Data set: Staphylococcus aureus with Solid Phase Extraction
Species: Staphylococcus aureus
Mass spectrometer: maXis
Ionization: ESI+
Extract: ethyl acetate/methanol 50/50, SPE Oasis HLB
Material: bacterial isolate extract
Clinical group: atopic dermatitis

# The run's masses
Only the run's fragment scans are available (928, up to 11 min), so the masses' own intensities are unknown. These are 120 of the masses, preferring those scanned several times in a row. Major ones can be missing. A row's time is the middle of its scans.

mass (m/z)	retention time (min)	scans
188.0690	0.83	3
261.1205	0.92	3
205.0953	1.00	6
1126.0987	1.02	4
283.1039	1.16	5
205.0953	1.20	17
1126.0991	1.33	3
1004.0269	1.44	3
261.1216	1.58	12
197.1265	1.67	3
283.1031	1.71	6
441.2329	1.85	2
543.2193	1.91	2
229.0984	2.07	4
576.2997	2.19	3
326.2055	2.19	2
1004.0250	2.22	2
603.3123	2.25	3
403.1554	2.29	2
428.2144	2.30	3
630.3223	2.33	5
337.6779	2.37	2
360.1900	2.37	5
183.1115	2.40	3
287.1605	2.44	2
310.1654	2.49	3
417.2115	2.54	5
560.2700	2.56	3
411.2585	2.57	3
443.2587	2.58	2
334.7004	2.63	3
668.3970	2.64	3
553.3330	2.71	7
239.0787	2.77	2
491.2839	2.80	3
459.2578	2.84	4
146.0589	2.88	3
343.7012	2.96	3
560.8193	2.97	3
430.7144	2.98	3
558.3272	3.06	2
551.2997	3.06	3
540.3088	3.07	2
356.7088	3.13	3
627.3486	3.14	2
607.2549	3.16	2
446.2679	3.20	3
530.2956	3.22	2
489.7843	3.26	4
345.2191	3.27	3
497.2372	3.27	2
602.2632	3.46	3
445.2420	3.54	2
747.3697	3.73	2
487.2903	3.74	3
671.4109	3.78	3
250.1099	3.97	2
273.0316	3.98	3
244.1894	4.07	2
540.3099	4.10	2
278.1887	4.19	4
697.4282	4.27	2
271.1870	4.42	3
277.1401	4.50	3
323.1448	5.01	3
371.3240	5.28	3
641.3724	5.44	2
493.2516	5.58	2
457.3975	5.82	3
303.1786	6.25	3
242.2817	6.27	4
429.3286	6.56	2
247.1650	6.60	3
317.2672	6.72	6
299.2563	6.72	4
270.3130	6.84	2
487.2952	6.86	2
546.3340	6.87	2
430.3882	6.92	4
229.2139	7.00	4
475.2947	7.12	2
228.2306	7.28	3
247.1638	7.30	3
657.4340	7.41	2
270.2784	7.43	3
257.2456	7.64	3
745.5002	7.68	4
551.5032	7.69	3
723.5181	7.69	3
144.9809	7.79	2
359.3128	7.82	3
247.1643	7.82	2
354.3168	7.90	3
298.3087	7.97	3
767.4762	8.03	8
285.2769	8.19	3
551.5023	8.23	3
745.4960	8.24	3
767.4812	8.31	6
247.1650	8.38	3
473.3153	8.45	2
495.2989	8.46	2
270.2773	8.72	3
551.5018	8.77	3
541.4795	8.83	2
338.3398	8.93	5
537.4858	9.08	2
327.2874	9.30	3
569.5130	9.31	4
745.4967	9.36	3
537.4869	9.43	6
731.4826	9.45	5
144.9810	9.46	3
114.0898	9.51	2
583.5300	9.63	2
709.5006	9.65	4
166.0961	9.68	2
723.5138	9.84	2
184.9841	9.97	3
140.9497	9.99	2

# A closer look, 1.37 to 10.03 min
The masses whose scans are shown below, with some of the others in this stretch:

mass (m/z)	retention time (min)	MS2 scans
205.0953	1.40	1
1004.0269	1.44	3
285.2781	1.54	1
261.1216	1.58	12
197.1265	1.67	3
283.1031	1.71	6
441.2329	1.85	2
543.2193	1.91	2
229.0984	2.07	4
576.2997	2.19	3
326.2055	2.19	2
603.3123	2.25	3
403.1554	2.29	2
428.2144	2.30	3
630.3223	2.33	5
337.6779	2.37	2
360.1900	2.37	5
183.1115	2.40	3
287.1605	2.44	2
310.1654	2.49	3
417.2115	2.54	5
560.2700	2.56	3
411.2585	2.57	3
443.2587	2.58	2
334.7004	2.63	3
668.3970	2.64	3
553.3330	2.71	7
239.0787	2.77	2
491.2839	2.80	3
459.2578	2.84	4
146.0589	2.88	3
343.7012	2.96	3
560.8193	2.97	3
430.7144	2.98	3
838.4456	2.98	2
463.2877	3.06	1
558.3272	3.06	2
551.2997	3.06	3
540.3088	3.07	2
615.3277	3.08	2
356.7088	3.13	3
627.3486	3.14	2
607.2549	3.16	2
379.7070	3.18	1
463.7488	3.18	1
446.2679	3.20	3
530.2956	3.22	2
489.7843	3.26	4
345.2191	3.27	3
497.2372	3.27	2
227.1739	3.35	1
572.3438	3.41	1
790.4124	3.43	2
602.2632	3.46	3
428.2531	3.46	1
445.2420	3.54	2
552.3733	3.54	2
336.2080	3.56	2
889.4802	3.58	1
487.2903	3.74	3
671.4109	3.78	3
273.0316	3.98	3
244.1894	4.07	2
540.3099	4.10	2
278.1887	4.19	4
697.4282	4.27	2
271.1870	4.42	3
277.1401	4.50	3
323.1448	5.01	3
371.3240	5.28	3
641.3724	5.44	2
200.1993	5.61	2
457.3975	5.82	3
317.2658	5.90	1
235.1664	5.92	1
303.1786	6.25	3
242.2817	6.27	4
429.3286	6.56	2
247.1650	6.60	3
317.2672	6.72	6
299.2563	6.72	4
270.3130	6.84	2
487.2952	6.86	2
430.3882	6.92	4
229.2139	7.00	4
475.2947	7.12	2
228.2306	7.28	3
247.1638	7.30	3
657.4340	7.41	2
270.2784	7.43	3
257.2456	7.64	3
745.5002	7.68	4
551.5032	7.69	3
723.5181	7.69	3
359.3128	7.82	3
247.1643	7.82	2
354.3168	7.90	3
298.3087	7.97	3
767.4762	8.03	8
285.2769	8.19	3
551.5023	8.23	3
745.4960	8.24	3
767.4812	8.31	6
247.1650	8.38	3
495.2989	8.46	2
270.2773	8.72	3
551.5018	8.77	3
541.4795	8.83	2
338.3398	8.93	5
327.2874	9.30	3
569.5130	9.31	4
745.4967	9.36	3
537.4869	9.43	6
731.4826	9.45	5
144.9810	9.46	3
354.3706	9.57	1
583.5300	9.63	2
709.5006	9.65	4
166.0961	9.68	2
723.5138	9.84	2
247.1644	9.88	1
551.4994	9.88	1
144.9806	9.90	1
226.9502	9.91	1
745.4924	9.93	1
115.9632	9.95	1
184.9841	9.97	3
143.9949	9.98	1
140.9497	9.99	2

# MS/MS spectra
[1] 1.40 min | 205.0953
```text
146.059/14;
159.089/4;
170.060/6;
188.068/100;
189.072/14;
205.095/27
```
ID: Likely Tryptophan, NC(Cc1c[nH]c2ccccc12)C(=O)O (C11H12N2O2, [M+H]+). Likely class: Indoles and derivatives.
Fragment ions: 205.095 C11H13N2O2+ (precursor); 188.068 C11H10NO2+ loss of NH3; 170.060 C11H8NO+ loss of H2O + NH3; 159.089 C10H11N2+ tryptophan immonium; 146.059 C9H8NO+ loss of C2H5NO
Chance of each structure for C11H12N2O2 [M+H]+: 82% Tryptophan, NC(Cc1c[nH]c2ccccc12)C(=O)O; 18% something else

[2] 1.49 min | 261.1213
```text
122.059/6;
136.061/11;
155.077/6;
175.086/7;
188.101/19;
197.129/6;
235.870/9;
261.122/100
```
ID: Ion formula probably C14H17N2O3+. This scan alone may not settle the call.

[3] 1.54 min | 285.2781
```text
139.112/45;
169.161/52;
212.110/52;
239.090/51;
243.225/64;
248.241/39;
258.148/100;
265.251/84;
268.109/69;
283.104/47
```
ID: Ion formula probably C18H37O2+. This scan alone may not settle the call.

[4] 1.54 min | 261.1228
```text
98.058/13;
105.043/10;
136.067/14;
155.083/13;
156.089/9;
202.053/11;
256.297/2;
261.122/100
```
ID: C14H17N2O3+; most likely C14H16N2O3 as [M+H]+. No structure assigned. This scan alone may not settle the call.
Fragment ions: 261.122 C14H17N2O3+ (precursor); 155.083 C7H11N2O2+ loss of C7H6O; 105.043 C6H5N2+ loss of C8H12O3; 98.058 C5H8NO+ loss of C9H9NO2
Chance of each structure for C14H16N2O3 [M+H]+: 27% cyclo(tyrosyl-prolyl), O=C1NC(Cc2ccc(O)cc2)C(=O)N2CCCC12; 6% O=C1NC(C2CC2)C(=O)NC1Cc1ccc(O)cc1; 67% something else

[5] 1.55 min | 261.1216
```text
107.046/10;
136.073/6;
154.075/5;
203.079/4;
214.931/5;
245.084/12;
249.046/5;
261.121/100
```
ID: Ion formula probably C14H17N2O3+.

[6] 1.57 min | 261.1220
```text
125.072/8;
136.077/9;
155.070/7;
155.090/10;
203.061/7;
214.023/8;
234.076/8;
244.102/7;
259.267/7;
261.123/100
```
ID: Ion formula C14H17N2O3+; adduct and structure open. This scan alone may not settle the call.

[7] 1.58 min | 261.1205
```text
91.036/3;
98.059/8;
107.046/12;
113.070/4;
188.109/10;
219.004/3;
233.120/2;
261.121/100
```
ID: [M+H]+ of C14H16N2O3; a weak lead is cyclo(tyrosyl-prolyl), O=C1NC(Cc2ccc(O)cc2)C(=O)N2CCCC12 or something close to it.
Fragment ions: 261.121 C14H17N2O3+ (precursor); 113.070 C5H9N2O+ loss of C9H8O2; 107.046 C2H7N2O3+ loss of C12H10; 98.059 C5H8NO+ loss of C9H9NO2

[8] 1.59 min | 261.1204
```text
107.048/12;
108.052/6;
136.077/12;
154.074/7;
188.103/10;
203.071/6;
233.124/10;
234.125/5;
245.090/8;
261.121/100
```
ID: [M+H]+ of C14H16N2O3; a weak lead is cyclo(tyrosyl-prolyl), O=C1NC(Cc2ccc(O)cc2)C(=O)N2CCCC12 or something close to it. Likely class: Carboxylic acids and derivatives.
Fragment ions: 261.121 C14H17N2O3+ (precursor); 245.090 C13H13N2O3+ loss of CH4; 203.071 C12H11O3+ loss of C2H6N2; 136.077 C8H10NO+ loss of C6H7NO2; 107.048 C7H7O+ loss of C7H10N2O2
Chance of each structure for C14H16N2O3 [M+H]+: 39% cyclo(tyrosyl-prolyl), O=C1NC(Cc2ccc(O)cc2)C(=O)N2CCCC12; 61% something else

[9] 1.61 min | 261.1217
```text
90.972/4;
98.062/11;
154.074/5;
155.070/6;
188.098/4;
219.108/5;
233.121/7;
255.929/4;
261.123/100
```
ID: Ion formula C14H17N2O3+; adduct and structure open. This scan alone may not settle the call.

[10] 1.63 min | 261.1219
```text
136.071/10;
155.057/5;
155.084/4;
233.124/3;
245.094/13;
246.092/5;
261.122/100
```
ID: [M+H]+ of C14H16N2O3; probably cyclo(tyrosyl-prolyl), O=C1NC(Cc2ccc(O)cc2)C(=O)N2CCCC12 or a near isomer.
Fragment ions: 261.122 C14H17N2O3+ (precursor); 245.094 C13H13N2O3+ loss of CH4; 155.084 C12H11+ loss of C2H6N2O3

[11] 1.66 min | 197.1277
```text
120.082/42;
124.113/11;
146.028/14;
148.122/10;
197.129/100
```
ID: Ion formula probably C10H17N2O2+.
Fragment ions: 197.129 C10H17N2O2+ (precursor); 124.113 C8H14N+ loss of C2H3NO2; 120.082 C8H10N+ loss of C2H7NO2

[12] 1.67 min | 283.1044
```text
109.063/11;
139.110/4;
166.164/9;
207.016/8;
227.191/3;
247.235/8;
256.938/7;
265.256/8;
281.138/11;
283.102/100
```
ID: Ion formula probably C14H16N2NaO3+. This ion alone may not settle the call.

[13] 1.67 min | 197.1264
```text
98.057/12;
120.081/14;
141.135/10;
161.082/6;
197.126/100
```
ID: Ion formula probably C10H17N2O2+. This scan alone may not settle the call.

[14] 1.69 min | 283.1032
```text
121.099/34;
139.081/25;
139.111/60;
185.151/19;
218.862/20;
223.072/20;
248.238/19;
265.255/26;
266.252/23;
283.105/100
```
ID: Ion formula C14H16N2NaO3+; adduct and structure open. This ion alone may not settle the call.

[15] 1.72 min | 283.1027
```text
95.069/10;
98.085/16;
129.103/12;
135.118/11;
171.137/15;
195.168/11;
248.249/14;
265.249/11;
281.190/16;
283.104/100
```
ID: Ion formula C14H16N2NaO3+; adduct and structure open. This ion alone may not settle the call.

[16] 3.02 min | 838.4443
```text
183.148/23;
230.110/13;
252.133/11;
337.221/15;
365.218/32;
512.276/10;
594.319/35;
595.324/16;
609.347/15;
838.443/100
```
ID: C41H60N9O10+; most likely C41H59N9O10 as [M+H]+. No structure assigned. This scan alone may not settle the call.
Fragment ions: 838.443 C41H60N9O10+ (precursor); 183.148 C10H19N2O+
Chance of each structure for C41H59N9O10 [M+H]+: 35% CCC(C)C(NC(=O)C1CCCN1C(=O)CNC(=O)C1CCCN1C(=O)C(Cc1ccccc1)NC(=O)C1CCCN1)C(=O)N1CCCC1C(=O)NC(CC(N)=O)C(=O)O; 3% CC(C)CC(NC(=O)C1CCCN1C(=O)CNC(=O)C1CCCN1C(=O)C(Cc1ccccc1)NC(=O)C1CCCN1)C(=O)N1CCCC1C(=O)NC(CC(N)=O)C(=O)O (in silico); 62% something else

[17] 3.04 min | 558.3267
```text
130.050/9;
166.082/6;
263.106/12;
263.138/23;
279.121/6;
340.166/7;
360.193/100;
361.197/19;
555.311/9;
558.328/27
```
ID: [M+H]+ of C29H43N5O6; probably CC(C)C(N)C(=O)NC(C(=O)N1CCCC1C(=O)N1CCCC1C(=O)NC(Cc1ccccc1)C(=O)O)C(C)C or a near isomer. Likely class: Polypeptides. This scan alone may not settle the call.
Fragment ions: 558.328 C29H44N5O6+ (precursor); 360.193 C19H26N3O4+ loss of C10H18N2O2; 340.166 C19H22N3O3+; 263.138 C14H19N2O3+; 263.106 C18H15O2+; 166.082 C4H12N3O4+; 130.050 C5H8NO3+

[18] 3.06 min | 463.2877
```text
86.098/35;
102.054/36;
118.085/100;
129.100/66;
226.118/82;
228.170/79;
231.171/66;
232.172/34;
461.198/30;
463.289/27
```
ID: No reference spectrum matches. Formula: undetermined. Fragments with one fitting formula: 118.085 C5H12NO2+, 102.054 C4H8NO2+, 86.098 C5H12N+. Commonly read as 86.098 (leucine or isoleucine immonium), though other structures fit.

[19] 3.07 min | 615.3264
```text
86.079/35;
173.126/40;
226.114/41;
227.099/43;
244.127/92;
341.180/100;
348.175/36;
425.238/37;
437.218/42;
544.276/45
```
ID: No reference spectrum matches. Formula: undetermined.

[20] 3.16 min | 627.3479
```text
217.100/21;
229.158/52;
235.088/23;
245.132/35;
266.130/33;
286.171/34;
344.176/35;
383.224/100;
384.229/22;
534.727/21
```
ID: C32H47N6O7+; most likely C32H46N6O7 as [M+H]+. No structure assigned.
Fragment ions: 344.176 C22H22N3O+; 286.171 C8H24N5O6+; 266.130 C16H16N3O+; 235.088 C15H11N2O+; 229.158 C16H21O+; 217.100 C17H13+
Chance of each structure for C32H46N6O7 [M+H]+: 38% Isoleucine, L-prolyl-phenylalanyl-prolylglycyl-prolyl-, CCC(C)C(NC(=O)C1CCCN1C(=O)CNC(=O)C1CCCN1C(=O)C(Cc1ccccc1)NC(=O)C1CCCN1)C(=O)O; 62% something else

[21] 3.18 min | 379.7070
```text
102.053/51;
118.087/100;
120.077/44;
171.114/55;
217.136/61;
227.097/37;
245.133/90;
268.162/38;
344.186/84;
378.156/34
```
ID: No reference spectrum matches. Formula: undetermined. Fragments with one fitting formula: 118.087 C5H12NO2+, 102.053 C4H8NO2+.

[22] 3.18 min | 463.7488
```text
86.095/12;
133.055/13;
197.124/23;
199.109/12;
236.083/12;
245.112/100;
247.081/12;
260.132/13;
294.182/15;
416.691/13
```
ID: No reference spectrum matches. Formula: undetermined. Fragments with one fitting formula: 86.095 C5H12N+.

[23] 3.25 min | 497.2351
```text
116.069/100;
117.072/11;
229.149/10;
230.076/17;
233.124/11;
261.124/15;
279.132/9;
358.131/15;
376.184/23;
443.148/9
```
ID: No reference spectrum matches. Formula: undetermined. Fragments with one fitting formula: 116.069 C5H10NO2+.

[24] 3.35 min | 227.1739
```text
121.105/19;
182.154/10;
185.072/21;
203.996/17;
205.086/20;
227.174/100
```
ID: Ion formula C12H23N2O2+; adduct and structure open. This scan alone may not settle the call.

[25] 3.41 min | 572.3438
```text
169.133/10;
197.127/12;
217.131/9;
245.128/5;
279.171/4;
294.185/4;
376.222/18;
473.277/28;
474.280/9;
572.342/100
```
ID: [M+H]+ of C30H45N5O6; a weak lead is CC(C)CC(NC(=O)C(Cc1ccccc1)NC(=O)C1CCCN1C(=O)C1CCCN1C(=O)C(N)C(C)C)C(=O)O or something close to it. Likely class: Polypeptides.
Fragment ions: 572.342 C30H46N5O6+ (precursor); 473.277 C25H37N4O5+ loss of C5H9NO; 294.185 C20H24NO+; 245.128 C14H17N2O2+; 197.127 C10H17N2O2+; 169.133 C9H17N2O+

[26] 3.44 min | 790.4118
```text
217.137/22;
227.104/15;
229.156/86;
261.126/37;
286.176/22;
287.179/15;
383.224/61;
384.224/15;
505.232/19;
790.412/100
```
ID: C41H56N7O9+; most likely C41H55N7O9 as [M+H]+. No structure assigned.
Fragment ions: 790.412 C41H56N7O9+ (precursor); 261.126 C19H17O+
Chance of each structure for C41H55N7O9 [M+H]+: 48% CCC(C)C(NC(=O)C1CCCN1C(=O)CNC(=O)C1CCCN1C(=O)C(Cc1ccccc1)NC(=O)C1CCCN1C(=O)C(N)Cc1ccc(O)cc1)C(=O)O; 6% CCC(C)C(NC(=O)C1CCCN1C(=O)C(Cc1ccccc1)NC(=O)C1CCCN1C(=O)CNC(=O)C1CCCN1C(=O)C(N)Cc1ccc(O)cc1)C(=O)O; 46% something else

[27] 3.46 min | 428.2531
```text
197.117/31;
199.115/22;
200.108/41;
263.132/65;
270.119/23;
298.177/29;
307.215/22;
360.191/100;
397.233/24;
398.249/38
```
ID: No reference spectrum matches. Formula: undetermined. Mass differences fit C5H8 to 360.191.

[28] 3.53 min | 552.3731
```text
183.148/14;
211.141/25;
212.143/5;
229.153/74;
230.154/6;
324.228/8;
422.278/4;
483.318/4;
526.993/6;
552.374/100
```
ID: C28H50N5O6+; most likely C28H49N5O6 as [M+H]+. No structure assigned.
Fragment ions: 552.374 C28H50N5O6+ (precursor); 483.318 C24H43N4O6+ loss of C4H7N; 324.228 C17H30N3O3+; 229.153 C11H21N2O3+; 183.148 C10H19N2O+
Chance of each structure for C28H49N5O6 [M+H]+: 20% CCC(C)C(N)C(=O)N1CCCC1C(=O)NC(C(=O)N1CCCC1C(=O)NC(C(=O)O)C(C)CC)C(C)CC (in silico); 80% something else

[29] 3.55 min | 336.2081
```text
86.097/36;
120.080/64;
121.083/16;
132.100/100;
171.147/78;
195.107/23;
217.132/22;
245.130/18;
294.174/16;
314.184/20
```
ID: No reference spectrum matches. Formula: undetermined. Fragments with one fitting formula: 86.097 C5H12N+. Commonly read as 86.097 (leucine or isoleucine immonium), though other structures fit.

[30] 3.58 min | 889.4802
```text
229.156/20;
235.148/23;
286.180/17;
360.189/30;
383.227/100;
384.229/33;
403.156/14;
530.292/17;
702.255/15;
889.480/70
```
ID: Ion formula probably C46H65N8O10+.
Fragment ions: 889.480 C46H65N8O10+ (precursor); 235.148 C18H19+

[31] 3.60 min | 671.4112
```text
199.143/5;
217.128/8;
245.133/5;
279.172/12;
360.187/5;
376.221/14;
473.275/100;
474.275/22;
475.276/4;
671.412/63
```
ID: [M+H]+ of C35H54N6O7; a weak lead is CC(C)CC(NC(=O)C(Cc1ccccc1)NC(=O)C1CCCN1C(=O)C1CCCN1C(=O)C(NC(=O)C(N)C(C)C)C(C)C)C(=O)O or something close to it. Likely class: Polypeptides.
Fragment ions: 671.412 C35H55N6O7+ (precursor); 217.128 C8H17N4O3+; 199.143 C10H19N2O2+

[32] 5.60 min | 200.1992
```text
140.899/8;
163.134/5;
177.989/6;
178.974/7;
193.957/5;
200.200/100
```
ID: Ion formula probably C12H26NO+.

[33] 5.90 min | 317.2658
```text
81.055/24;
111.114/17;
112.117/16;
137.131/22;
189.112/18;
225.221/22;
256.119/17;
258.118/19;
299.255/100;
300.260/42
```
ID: Ion formula probably C18H37O4+. This scan alone may not settle the call.

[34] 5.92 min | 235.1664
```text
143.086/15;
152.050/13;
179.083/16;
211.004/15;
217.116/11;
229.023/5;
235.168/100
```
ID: Ion formula probably C15H23O2+. This scan alone may not settle the call.

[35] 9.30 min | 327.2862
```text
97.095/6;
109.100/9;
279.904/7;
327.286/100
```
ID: Ion formula probably C20H39O3+. Possibly formed in the source.

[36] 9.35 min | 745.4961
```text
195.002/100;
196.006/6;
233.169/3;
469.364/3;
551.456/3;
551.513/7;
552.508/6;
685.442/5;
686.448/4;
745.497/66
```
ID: C38H75NaO10P+; most likely C38H75O10P as [M+Na]+. No structure assigned. Likely class: Glycerophospholipids.
Fragment ions: 745.497 C38H75NaO10P+ (precursor); 685.442 C35H67NaO9P+ loss of C3H8O

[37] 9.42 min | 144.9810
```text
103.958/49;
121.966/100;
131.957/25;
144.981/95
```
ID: Reads as inorganic or metal-containing ion.

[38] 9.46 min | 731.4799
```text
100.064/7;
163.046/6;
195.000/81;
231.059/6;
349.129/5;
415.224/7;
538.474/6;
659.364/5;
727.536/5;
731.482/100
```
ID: C37H73NaO10P+; most likely C37H73O10P as [M+Na]+. No structure assigned. Likely class: Glycerophospholipids. This scan alone may not settle the call.

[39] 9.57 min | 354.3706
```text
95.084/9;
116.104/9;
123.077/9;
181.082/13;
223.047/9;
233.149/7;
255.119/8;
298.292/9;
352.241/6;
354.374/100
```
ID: Ion formula probably C23H48NO+. This scan alone may not settle the call.

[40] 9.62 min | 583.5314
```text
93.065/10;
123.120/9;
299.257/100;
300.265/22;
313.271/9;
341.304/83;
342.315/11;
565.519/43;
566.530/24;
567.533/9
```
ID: Ion formula probably C36H71O5+.
Fragment ions: 565.519 C36H69O4+ loss of H2O; 341.304 C21H41O3+; 313.271 C19H37O3+; 299.257 C18H35O3+

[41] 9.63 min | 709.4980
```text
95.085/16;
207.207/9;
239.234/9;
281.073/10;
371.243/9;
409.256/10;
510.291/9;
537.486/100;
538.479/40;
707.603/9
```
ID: C37H74O10P+; most likely C37H73O10P as [M+H]+. No structure assigned. Likely class: Glycerophospholipids.
Fragment ions: 537.486 C34H65O4+ loss of C3H9O6P; 371.243 C20H35O6+; 239.234 C16H31O+; 95.085 C7H11+

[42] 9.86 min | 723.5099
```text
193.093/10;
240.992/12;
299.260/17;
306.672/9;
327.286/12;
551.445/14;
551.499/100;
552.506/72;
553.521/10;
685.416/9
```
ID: Ion formula probably C38H76O10P+.
Fragment ions: 553.521 C35H69O4+ loss of C3H7O6P; 327.286 C20H39O3+; 299.260 C18H35O3+

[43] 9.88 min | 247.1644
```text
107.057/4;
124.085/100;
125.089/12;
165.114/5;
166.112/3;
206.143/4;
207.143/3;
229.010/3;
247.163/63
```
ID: Ion formula C12H19N6+; adduct and structure open. This scan alone may not settle the call.
Fragment ions: 247.163 C12H19N6+ (precursor); 165.114 C8H13N4+ loss of C4H6N2; 124.085 C6H10N3+ loss of C6H9N3

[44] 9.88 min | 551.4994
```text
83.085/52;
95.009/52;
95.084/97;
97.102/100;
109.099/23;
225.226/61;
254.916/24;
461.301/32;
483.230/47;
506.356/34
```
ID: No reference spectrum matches. Formula: undetermined. Fragments with one fitting formula: 97.102 C7H13+, 83.085 C6H11+.

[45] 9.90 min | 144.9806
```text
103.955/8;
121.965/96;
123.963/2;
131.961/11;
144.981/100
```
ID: Reads as inorganic or metal-containing ion.

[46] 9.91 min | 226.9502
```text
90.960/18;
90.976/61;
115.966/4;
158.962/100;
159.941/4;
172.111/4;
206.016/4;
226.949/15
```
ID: Reads as salt cluster ion.

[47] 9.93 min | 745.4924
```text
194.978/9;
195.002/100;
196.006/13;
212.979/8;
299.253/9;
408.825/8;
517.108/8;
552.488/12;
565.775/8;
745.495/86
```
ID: Ion formula probably C38H75NaO10P+. Likely class: Glycerophospholipids.
Fragment ions: 745.495 C38H75NaO10P+ (precursor); 195.002 C3H9NaO6P+

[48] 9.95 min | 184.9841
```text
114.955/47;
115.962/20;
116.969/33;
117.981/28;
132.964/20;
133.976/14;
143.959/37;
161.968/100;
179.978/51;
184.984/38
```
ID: Reads as inorganic or metal-containing ion.

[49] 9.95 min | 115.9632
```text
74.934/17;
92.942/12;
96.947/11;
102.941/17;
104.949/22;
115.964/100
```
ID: Reads as inorganic or metal-containing ion.

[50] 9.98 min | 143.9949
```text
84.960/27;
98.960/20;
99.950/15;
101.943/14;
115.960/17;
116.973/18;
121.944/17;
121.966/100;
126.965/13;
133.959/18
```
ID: Reads as inorganic or metal-containing ion. This scan alone may not settle the call.

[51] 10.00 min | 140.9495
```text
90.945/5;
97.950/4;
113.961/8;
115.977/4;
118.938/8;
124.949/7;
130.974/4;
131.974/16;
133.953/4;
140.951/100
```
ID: Reads as inorganic or metal-containing ion. This scan alone may not settle the call.

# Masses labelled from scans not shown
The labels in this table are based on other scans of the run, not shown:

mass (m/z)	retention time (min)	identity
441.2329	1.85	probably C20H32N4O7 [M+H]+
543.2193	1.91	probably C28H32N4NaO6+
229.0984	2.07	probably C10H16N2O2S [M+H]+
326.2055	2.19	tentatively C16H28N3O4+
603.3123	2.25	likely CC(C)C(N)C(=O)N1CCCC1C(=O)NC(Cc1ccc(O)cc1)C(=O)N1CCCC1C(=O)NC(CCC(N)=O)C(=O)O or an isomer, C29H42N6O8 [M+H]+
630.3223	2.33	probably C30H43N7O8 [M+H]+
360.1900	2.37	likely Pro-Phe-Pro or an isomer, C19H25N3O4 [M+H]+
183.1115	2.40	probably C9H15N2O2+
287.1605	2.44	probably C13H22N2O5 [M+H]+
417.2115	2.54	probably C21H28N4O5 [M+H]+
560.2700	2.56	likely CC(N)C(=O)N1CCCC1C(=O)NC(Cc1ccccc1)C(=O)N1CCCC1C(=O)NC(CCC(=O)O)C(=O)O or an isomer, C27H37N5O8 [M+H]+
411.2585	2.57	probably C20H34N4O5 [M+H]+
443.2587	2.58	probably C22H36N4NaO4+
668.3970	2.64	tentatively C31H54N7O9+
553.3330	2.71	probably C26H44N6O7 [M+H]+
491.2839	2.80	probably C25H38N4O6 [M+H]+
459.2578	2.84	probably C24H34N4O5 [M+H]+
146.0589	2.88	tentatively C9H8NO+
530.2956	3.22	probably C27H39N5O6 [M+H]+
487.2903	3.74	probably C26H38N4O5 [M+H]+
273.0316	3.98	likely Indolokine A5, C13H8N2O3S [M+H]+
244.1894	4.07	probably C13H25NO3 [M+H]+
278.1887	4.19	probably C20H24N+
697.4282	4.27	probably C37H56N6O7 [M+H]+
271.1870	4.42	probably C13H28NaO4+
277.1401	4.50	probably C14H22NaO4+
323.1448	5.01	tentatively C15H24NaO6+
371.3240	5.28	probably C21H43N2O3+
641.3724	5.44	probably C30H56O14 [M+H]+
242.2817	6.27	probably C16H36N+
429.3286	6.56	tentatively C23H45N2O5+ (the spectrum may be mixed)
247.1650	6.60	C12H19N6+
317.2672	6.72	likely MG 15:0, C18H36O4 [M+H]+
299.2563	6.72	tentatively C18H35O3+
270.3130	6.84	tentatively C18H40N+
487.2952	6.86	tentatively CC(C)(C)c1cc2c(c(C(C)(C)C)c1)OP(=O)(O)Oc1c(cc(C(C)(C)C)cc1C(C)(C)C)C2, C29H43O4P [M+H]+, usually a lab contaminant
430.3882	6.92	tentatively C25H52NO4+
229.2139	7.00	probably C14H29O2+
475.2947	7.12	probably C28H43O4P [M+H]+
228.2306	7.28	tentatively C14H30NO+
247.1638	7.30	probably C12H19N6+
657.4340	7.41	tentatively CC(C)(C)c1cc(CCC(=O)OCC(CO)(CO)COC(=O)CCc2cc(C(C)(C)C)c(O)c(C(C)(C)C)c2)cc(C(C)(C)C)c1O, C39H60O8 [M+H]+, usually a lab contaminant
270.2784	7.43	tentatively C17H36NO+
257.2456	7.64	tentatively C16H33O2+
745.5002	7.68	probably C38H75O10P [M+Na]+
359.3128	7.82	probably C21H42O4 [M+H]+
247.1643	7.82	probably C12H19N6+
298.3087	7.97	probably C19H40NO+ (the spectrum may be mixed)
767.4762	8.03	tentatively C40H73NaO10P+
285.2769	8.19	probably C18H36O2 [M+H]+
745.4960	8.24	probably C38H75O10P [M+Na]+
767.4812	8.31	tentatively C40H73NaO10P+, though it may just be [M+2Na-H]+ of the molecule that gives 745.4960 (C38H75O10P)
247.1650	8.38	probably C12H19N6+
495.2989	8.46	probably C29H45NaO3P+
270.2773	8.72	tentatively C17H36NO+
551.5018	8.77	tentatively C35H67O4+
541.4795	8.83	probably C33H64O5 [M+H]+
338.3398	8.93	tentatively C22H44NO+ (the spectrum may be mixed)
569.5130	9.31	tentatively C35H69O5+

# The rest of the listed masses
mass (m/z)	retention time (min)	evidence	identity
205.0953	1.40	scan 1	likely Tryptophan, C11H12N2O2 [M+H]+
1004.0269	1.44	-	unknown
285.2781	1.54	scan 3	tentatively C18H37O2+
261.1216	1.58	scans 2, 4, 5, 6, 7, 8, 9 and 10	likely cyclo(tyrosyl-prolyl) or an isomer, C14H16N2O3 [M+H]+
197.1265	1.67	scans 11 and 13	tentatively C10H17N2O2+
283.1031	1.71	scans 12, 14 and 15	tentatively C14H16N2NaO3+
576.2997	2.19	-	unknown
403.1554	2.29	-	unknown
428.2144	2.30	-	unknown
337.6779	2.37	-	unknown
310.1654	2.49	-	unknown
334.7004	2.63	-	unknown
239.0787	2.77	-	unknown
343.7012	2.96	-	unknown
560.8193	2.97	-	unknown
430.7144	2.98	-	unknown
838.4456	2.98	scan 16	probably C41H59N9O10 [M+H]+
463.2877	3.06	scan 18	unknown
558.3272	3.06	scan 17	likely CC(C)C(N)C(=O)NC(C(=O)N1CCCC1C(=O)N1CCCC1C(=O)NC(Cc1ccccc1)C(=O)O)C(C)C or an isomer, C29H43N5O6 [M+H]+
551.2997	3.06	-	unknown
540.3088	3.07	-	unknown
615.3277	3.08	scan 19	unknown
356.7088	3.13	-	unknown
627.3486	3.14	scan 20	probably C32H46N6O7 [M+H]+
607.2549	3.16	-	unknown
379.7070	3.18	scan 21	unknown
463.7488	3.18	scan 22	unknown
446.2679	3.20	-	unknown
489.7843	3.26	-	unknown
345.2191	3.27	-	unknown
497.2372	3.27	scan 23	unknown
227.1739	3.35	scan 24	probably C12H23N2O2+
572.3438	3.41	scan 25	tentatively CC(C)CC(NC(=O)C(Cc1ccccc1)NC(=O)C1CCCN1C(=O)C1CCCN1C(=O)C(N)C(C)C)C(=O)O or an isomer, C30H45N5O6 [M+H]+
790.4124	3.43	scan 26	probably C41H55N7O9 [M+H]+
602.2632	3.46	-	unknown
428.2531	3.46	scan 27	unknown
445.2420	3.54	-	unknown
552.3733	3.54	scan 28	probably C28H49N5O6 [M+H]+
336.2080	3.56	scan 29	unknown
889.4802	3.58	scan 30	tentatively C46H65N8O10+
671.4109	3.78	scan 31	tentatively CC(C)CC(NC(=O)C(Cc1ccccc1)NC(=O)C1CCCN1C(=O)C1CCCN1C(=O)C(NC(=O)C(N)C(C)C)C(C)C)C(=O)O or an isomer, C35H54N6O7 [M+H]+
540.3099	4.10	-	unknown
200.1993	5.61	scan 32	tentatively C12H26NO+
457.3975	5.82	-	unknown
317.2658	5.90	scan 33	tentatively C18H37O4+
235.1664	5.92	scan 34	tentatively C15H23O2+
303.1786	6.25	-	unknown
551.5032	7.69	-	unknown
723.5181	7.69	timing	probably [M+H]+ of the molecule that gives 745.5002 (C38H75O10P)
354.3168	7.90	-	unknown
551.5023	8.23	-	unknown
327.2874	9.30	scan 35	tentatively C20H39O3+
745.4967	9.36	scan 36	probably C38H75O10P [M+Na]+
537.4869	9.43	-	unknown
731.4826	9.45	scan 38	probably C37H73O10P [M+Na]+
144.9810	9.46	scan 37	probably an inorganic or metal-containing ion
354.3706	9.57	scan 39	tentatively C23H48NO+
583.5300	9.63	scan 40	tentatively C36H71O5+
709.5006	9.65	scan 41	probably C37H73O10P [M+H]+
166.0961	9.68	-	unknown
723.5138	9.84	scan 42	tentatively C38H76O10P+
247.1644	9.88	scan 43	probably C12H19N6+
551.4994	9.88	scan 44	unknown
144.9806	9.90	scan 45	probably an inorganic or metal-containing ion
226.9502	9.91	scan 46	probably a salt cluster ion
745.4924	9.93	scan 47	tentatively C38H75NaO10P+
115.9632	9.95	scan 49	probably an inorganic or metal-containing ion
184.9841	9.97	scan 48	probably an inorganic or metal-containing ion
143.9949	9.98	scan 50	probably an inorganic or metal-containing ion
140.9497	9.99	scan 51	probably an inorganic or metal-containing ion

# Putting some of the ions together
- At 7.68 min, 2 masses probably come from one molecule, C38H75O10P: 745.5002 [M+Na]+ and 723.5181 [M+H]+.